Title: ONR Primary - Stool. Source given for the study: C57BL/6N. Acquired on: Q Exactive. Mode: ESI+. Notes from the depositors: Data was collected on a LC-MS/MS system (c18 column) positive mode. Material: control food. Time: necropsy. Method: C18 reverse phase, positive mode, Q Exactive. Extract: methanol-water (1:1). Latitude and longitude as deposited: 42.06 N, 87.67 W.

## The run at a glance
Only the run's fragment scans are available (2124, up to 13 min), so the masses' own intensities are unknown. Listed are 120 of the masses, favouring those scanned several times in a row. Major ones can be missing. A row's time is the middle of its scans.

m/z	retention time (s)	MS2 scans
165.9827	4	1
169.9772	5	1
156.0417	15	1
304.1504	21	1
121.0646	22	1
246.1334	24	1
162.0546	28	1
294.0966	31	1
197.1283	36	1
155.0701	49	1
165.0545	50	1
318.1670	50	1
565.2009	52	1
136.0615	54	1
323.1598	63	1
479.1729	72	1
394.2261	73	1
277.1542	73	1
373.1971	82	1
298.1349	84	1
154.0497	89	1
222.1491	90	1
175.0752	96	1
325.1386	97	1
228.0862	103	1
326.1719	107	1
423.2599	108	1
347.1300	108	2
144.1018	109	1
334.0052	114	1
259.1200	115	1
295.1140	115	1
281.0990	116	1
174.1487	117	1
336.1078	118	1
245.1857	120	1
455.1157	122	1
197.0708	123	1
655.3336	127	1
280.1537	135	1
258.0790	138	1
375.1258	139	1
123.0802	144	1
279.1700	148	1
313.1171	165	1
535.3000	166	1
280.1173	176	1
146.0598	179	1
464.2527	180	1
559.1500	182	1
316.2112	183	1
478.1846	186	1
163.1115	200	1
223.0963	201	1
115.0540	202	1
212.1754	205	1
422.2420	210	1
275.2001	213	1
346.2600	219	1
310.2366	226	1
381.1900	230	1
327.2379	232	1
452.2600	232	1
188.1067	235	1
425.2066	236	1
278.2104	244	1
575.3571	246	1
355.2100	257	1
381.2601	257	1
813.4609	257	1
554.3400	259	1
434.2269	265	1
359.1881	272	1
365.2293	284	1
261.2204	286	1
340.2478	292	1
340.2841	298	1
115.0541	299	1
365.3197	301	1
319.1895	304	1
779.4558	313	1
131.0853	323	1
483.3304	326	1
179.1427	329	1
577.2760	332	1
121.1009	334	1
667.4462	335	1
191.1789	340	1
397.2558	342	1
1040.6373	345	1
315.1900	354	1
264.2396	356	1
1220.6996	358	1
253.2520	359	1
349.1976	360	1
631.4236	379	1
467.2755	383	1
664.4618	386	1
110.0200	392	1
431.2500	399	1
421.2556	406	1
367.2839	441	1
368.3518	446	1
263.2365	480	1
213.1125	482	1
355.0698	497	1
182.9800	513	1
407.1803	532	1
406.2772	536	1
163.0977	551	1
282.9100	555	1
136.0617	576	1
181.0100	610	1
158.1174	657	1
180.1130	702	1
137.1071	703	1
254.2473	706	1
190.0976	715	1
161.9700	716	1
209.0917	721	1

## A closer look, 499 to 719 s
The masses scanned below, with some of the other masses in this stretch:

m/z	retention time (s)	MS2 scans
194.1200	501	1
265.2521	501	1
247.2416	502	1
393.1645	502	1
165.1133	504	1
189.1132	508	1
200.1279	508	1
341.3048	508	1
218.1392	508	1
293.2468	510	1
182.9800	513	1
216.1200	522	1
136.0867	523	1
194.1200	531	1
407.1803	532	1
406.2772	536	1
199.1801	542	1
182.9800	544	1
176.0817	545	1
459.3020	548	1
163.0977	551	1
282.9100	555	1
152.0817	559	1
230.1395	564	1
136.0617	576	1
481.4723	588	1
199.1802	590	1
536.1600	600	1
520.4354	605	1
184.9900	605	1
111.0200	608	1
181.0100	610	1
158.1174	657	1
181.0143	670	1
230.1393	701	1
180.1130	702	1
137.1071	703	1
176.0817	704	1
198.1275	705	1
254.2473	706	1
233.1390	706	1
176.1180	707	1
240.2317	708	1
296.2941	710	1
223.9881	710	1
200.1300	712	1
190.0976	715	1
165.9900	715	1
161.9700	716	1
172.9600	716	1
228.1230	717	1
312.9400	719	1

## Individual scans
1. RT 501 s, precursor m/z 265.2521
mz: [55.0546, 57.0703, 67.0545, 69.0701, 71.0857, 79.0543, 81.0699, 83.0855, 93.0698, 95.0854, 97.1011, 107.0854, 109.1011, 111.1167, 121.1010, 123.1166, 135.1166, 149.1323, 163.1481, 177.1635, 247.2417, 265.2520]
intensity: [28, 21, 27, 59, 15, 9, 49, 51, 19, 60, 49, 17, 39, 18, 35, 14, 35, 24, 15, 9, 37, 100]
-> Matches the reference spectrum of FA 18:1: C18H34O2, ion [M+H-H2O]+. (fatty acid).
Peak formulas, by exact mass: m/z 55.0546 C4H7+; m/z 57.0703 C4H9+; m/z 67.0545 C5H7+; m/z 69.0701 C5H9+; m/z 71.0857 C5H11+; m/z 79.0543 C6H7+; m/z 81.0699 C6H9+; m/z 83.0855 C6H11+; m/z 93.0698 C7H9+; m/z 95.0854 C7H11+; m/z 97.1011 C7H13+; m/z 107.0854 C8H11+; m/z 109.1011 C8H13+; m/z 111.1167 C8H15+; m/z 121.1010 C9H13+; m/z 123.1166 C9H15+; m/z 135.1166 C10H15+; m/z 149.1323 C11H17+; m/z 163.1481 C12H19+; m/z 177.1635 C13H21+; m/z 247.2417 C18H31+; m/z 265.2520 precursor

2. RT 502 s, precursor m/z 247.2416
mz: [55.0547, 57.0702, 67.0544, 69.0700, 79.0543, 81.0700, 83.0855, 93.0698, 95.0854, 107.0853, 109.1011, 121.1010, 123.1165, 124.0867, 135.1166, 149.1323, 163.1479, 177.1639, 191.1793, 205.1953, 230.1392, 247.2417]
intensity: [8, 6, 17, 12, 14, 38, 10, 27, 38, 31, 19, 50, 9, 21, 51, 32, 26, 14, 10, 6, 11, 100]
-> Elutes with scan 1, and the two masses fit one molecule, C18H34O2, as [M+H-H2O]+ there and [M+H-2H2O]+ here. So this ion is probably C18H31+.
Peak formulas, by exact mass: m/z 55.0547 C4H7+; m/z 57.0702 C4H9+; m/z 67.0544 C5H7+; m/z 69.0700 C5H9+; m/z 79.0543 C6H7+; m/z 81.0700 C6H9+; m/z 83.0855 C6H11+; m/z 93.0698 C7H9+; m/z 95.0854 C7H11+; m/z 107.0853 C8H11+; m/z 109.1011 C8H13+; m/z 121.1010 C9H13+; m/z 123.1165 C9H15+; m/z 135.1166 C10H15+; m/z 149.1323 C11H17+; m/z 163.1479 C12H19+; m/z 177.1639 C13H21+; m/z 191.1793 C14H23+; m/z 205.1953 C15H25+; m/z 247.2417 precursor

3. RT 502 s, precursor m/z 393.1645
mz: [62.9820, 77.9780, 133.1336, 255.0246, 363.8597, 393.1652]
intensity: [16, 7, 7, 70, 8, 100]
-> Small ions: 133.1336 C6H17N2O+. Tentative formulas, best first: C19H25N2O7+ 0.10.

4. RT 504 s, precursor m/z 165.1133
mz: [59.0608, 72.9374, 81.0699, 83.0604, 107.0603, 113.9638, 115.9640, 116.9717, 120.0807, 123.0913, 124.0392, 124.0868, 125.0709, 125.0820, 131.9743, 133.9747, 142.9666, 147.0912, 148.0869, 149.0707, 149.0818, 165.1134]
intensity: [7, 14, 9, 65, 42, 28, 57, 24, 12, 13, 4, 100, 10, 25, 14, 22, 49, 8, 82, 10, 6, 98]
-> Ion formula C8H13N4+; adduct and structure open. (p = 1.00).
Peak formulas, by exact mass: m/z 59.0608 C2H7N2+; m/z 81.0699 C6H9+; m/z 83.0604 C4H7N2+; m/z 107.0603 C6H7N2+; m/z 123.0913 C7H11N2+; m/z 124.0868 C6H10N3+; m/z 125.0820 C5H9N4+; m/z 148.0869 C8H10N3+; m/z 149.0818 C7H9N4+; m/z 165.1134 precursor

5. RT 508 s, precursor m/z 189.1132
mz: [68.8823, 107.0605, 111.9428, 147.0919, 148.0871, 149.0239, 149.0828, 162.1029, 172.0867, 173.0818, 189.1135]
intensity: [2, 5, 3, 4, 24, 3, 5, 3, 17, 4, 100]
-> Ion formula C10H13N4+; adduct and structure open. (p = 0.99).
Peak formulas, by exact mass: m/z 107.0605 C6H7N2+; m/z 147.0919 C9H11N2+; m/z 148.0871 C8H10N3+; m/z 149.0828 C7H9N4+; m/z 162.1029 C9H12N3+; m/z 172.0867 C10H10N3+; m/z 173.0818 C9H9N4+; m/z 189.1135 precursor

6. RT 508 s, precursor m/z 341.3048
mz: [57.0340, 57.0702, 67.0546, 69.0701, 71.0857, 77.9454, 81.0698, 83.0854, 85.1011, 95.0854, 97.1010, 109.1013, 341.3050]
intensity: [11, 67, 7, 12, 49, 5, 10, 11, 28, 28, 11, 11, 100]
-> Ion formula C21H41O3+; adduct and structure open. (p = 1.00). Likely class: Glycerolipids.
Peak formulas, by exact mass: m/z 57.0340 C3H5O+; m/z 57.0702 C4H9+; m/z 67.0546 C5H7+; m/z 69.0701 C5H9+; m/z 71.0857 C5H11+; m/z 81.0698 C6H9+; m/z 83.0854 C6H11+; m/z 85.1011 C6H13+; m/z 95.0854 C7H11+; m/z 97.1010 C7H13+; m/z 109.1013 C8H13+; m/z 341.3050 precursor

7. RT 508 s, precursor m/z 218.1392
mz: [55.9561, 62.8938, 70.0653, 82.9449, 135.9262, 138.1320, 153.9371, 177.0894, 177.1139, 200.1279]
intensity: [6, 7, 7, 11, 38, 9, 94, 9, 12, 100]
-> Best ion formula, uncertain: C10H20NO4+. This ion alone may not settle the call.

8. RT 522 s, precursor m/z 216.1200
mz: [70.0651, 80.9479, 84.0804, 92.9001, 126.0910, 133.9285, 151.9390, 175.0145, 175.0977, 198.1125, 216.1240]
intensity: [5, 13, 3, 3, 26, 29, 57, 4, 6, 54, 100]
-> No confident match or formula.

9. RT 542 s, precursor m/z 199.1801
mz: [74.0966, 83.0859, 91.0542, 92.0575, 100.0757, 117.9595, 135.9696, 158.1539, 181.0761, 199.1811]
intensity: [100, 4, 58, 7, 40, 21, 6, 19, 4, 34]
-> Likely formula C11H22N2O ([M+H]+, ion C11H23N2O+). (p = 0.95). Likely class: Organic carbonic acids and derivatives.
Peak formulas, by exact mass: m/z 74.0966 C4H12N+; m/z 91.0542 C7H7+; m/z 100.0757 C5H10NO+; m/z 158.1539 C9H20NO+; m/z 199.1811 precursor
Possible structures for C11H22N2O [M+H]+ (probability): 3-cyclohexyl-1,1-diethylurea, CCN(CC)C(=O)NC1CCCCC1 (0.38); not listed (0.62)

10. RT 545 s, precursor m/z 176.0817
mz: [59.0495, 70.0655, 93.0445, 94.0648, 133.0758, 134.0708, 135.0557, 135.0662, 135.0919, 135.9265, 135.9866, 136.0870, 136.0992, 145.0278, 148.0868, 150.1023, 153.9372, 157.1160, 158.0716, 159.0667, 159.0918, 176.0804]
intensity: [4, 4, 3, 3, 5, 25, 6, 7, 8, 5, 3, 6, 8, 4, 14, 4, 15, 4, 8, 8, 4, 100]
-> Ion formula C9H10N3O+; adduct and structure open. (p = 0.93).
Peak formulas, by exact mass: m/z 59.0495 C3H7O+; m/z 93.0445 C5H5N2+; m/z 94.0648 C6H8N+; m/z 133.0758 C8H9N2+; m/z 134.0708 C7H8N3+; m/z 135.0557 C7H7N2O+; m/z 148.0868 C8H10N3+; m/z 158.0716 C9H8N3+; m/z 176.0804 precursor

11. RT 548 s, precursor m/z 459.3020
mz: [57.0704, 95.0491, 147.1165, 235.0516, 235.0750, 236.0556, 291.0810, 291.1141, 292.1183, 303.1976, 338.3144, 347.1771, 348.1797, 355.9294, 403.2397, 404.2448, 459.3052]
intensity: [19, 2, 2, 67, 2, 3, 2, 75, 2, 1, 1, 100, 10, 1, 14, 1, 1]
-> Likely formula C28H43O3P ([M+H]+, ion C28H44O3P+). (p = 0.91). Likely class: Benzene and substituted derivatives.
Peak formulas, by exact mass: m/z 57.0704 C4H9+; m/z 235.0516 C12H12O3P+; m/z 291.1141 C16H20O3P+; m/z 347.1771 C20H28O3P+; m/z 403.2397 C24H36O3P+; m/z 459.3052 precursor
Possible structures for C28H43O3P [M+H]+ (probability): bis(2,4-ditert-butylphenyl) hydrogen phosphite, CC(C)(C)c1ccc(OP(O)Oc2ccc(C(C)(C)C)cc2C(C)(C)C)c(C(C)(C)C)c1 (0.49); bis(3,5-ditert-butylphenyl) hydrogen phosphite, CC(C)(C)c1cc(OP(O)Oc2cc(C(C)(C)C)cc(C(C)(C)C)c2)cc(C(C)(C)C)c1 (0.03); bis(3,4-ditert-butylphenyl) hydrogen phosphite, CC(C)(C)c1ccc(OP(O)Oc2ccc(C(C)(C)C)c(C(C)(C)C)c2)cc1C(C)(C)C (0.03); not listed (0.45)

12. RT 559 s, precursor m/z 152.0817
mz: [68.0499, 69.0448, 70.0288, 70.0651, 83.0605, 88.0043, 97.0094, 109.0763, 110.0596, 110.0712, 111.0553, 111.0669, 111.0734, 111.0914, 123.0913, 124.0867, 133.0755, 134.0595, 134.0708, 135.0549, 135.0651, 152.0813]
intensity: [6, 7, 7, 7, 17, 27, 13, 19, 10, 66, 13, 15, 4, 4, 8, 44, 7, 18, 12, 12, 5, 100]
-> Ion formula C7H10N3O+; adduct and structure open. (p = 1.00).
Peak formulas, by exact mass: m/z 68.0499 C4H6N+; m/z 69.0448 C3H5N2+; m/z 70.0288 C3H4NO+; m/z 70.0651 C4H8N+; m/z 83.0605 C4H7N2+; m/z 109.0763 C6H9N2+; m/z 110.0596 C6H8NO+; m/z 110.0712 C5H8N3+; m/z 111.0553 C5H7N2O+; m/z 124.0867 C6H10N3+; m/z 134.0708 C7H8N3+; m/z 135.0549 C7H7N2O+; m/z 152.0813 precursor

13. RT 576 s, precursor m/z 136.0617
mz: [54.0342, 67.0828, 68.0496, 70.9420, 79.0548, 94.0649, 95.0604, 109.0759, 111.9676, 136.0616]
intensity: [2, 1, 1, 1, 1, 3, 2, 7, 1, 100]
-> Best ion formula, uncertain: C5H6N5+. A better scan would help confirm this.

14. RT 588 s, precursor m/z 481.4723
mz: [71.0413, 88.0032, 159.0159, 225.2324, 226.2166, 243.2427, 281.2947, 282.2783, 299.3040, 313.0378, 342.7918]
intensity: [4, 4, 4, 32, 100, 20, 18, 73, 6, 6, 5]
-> Likely formula C30H60N2O2 ([M+H]+, ion C30H61N2O2+). (p = 0.95).
Peak formulas, by exact mass: m/z 225.2324 C14H29N2+; m/z 226.2166 C14H28NO+; m/z 243.2427 C14H31N2O+; m/z 281.2947 C18H37N2+; m/z 282.2783 C18H36NO+
Possible structures for C30H60N2O2 [M+H]+ (probability): CCCCCCCCCCCCCCCC(=O)NCCNC(=O)CCCCCCCCCCC (in silico) (0.18); not listed (0.82)

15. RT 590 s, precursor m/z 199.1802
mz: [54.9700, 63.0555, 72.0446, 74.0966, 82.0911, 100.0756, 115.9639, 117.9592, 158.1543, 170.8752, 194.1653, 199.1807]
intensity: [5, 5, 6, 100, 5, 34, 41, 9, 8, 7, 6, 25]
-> Likely formula C11H22N2O ([M+H]+, ion C11H23N2O+). (p = 0.94). Likely class: Organic carbonic acids and derivatives.
Peak formulas, by exact mass: m/z 72.0446 C3H6NO+; m/z 74.0966 C4H12N+; m/z 100.0756 C5H10NO+; m/z 158.1543 C9H20NO+; m/z 199.1807 precursor
Possible structures for C11H22N2O [M+H]+ (probability): 3-cyclohexyl-1,1-diethylurea, CCN(CC)C(=O)NC1CCCCC1 (0.19); not listed (0.81)

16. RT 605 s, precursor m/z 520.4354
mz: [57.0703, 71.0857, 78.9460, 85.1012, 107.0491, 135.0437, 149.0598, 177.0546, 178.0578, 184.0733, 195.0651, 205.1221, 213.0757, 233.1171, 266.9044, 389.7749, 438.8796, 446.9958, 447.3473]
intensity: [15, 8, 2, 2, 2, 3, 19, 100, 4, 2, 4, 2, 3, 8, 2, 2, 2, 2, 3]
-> Likely formula C32H54O4 ([M+NH4]+, ion C32H58NO4+). (p = 0.98).
Peak formulas, by exact mass: m/z 57.0703 C4H9+; m/z 71.0857 C5H11+; m/z 149.0598 C9H9O2+; m/z 177.0546 C10H9O3+; m/z 195.0651 C10H11O4+; m/z 233.1171 C14H17O3+

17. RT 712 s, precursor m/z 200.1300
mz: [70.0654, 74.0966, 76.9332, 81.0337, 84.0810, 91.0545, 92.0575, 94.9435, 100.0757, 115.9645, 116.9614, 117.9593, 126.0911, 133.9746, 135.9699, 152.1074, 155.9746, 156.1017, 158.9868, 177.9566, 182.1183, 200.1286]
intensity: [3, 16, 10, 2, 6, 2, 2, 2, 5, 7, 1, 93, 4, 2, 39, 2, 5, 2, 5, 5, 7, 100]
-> Small ions: 100.0757 C5H10NO+, 84.0810 C5H10N+, 74.0966 C4H12N+.

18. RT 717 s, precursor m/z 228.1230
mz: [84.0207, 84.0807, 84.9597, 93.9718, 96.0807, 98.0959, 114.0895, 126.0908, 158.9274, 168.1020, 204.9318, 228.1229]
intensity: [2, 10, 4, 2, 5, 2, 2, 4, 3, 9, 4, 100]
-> Best ion formula, uncertain: C11H18NO4+. A better scan would help confirm this. (p = 0.74).
Peak formulas, by exact mass: m/z 84.0807 C5H10N+; m/z 96.0807 C6H10N+; m/z 98.0959 C6H12N+; m/z 126.0908 C7H12NO+; m/z 168.1020 C9H14NO2+; m/z 228.1229 precursor

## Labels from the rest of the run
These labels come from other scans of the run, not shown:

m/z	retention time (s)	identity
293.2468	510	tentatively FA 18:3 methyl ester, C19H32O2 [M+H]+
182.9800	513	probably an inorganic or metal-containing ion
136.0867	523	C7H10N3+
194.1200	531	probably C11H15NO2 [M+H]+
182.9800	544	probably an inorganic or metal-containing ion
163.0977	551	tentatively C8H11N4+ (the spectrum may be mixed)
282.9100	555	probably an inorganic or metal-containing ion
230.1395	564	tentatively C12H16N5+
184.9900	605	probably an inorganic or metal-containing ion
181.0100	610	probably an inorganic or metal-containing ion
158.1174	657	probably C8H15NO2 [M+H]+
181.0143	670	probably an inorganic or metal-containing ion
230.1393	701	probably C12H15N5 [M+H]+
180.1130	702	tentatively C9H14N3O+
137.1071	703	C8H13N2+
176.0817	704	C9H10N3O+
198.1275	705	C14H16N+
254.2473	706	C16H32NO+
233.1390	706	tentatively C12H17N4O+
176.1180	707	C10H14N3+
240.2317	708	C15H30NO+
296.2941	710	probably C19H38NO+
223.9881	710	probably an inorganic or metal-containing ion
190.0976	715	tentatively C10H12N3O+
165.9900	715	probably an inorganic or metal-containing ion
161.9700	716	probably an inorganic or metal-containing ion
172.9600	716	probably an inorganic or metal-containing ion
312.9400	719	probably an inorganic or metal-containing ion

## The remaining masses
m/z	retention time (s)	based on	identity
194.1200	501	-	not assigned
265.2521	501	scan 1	putatively FA 18:1, C18H34O2 [M+H-H2O]+
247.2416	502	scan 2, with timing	probably [M+H-2H2O]+ of the molecule that gives 265.2521 (putatively FA 18:1)
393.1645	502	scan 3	not assigned
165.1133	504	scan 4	C8H13N4+
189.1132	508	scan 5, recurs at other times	C10H13N4+ (perhaps background, or a peak's tail)
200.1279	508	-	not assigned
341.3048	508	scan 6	C21H41O3+
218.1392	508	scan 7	tentatively C10H20NO4+
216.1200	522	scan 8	not assigned
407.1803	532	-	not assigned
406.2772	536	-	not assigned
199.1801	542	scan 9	probably C11H22N2O [M+H]+
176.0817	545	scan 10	C9H10N3O+
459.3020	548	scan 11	probably C28H43O3P [M+H]+
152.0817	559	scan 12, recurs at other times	C7H10N3O+ (perhaps background, or a peak's tail)
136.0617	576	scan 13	tentatively C5H6N5+
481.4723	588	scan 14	probably C30H60N2O2 [M+H]+
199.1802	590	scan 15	probably C11H22N2O [M+H]+
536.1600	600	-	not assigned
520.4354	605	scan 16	probably C32H54O4 [M+NH4]+
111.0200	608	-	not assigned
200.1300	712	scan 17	not assigned
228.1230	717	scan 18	tentatively C11H18NO4+

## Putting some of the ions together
- At 501 s, 2 masses probably come from one molecule, putatively FA 18:1 (C18H34O2): 265.2521 [M+H-H2O]+ and 247.2416 [M+H-2H2O]+.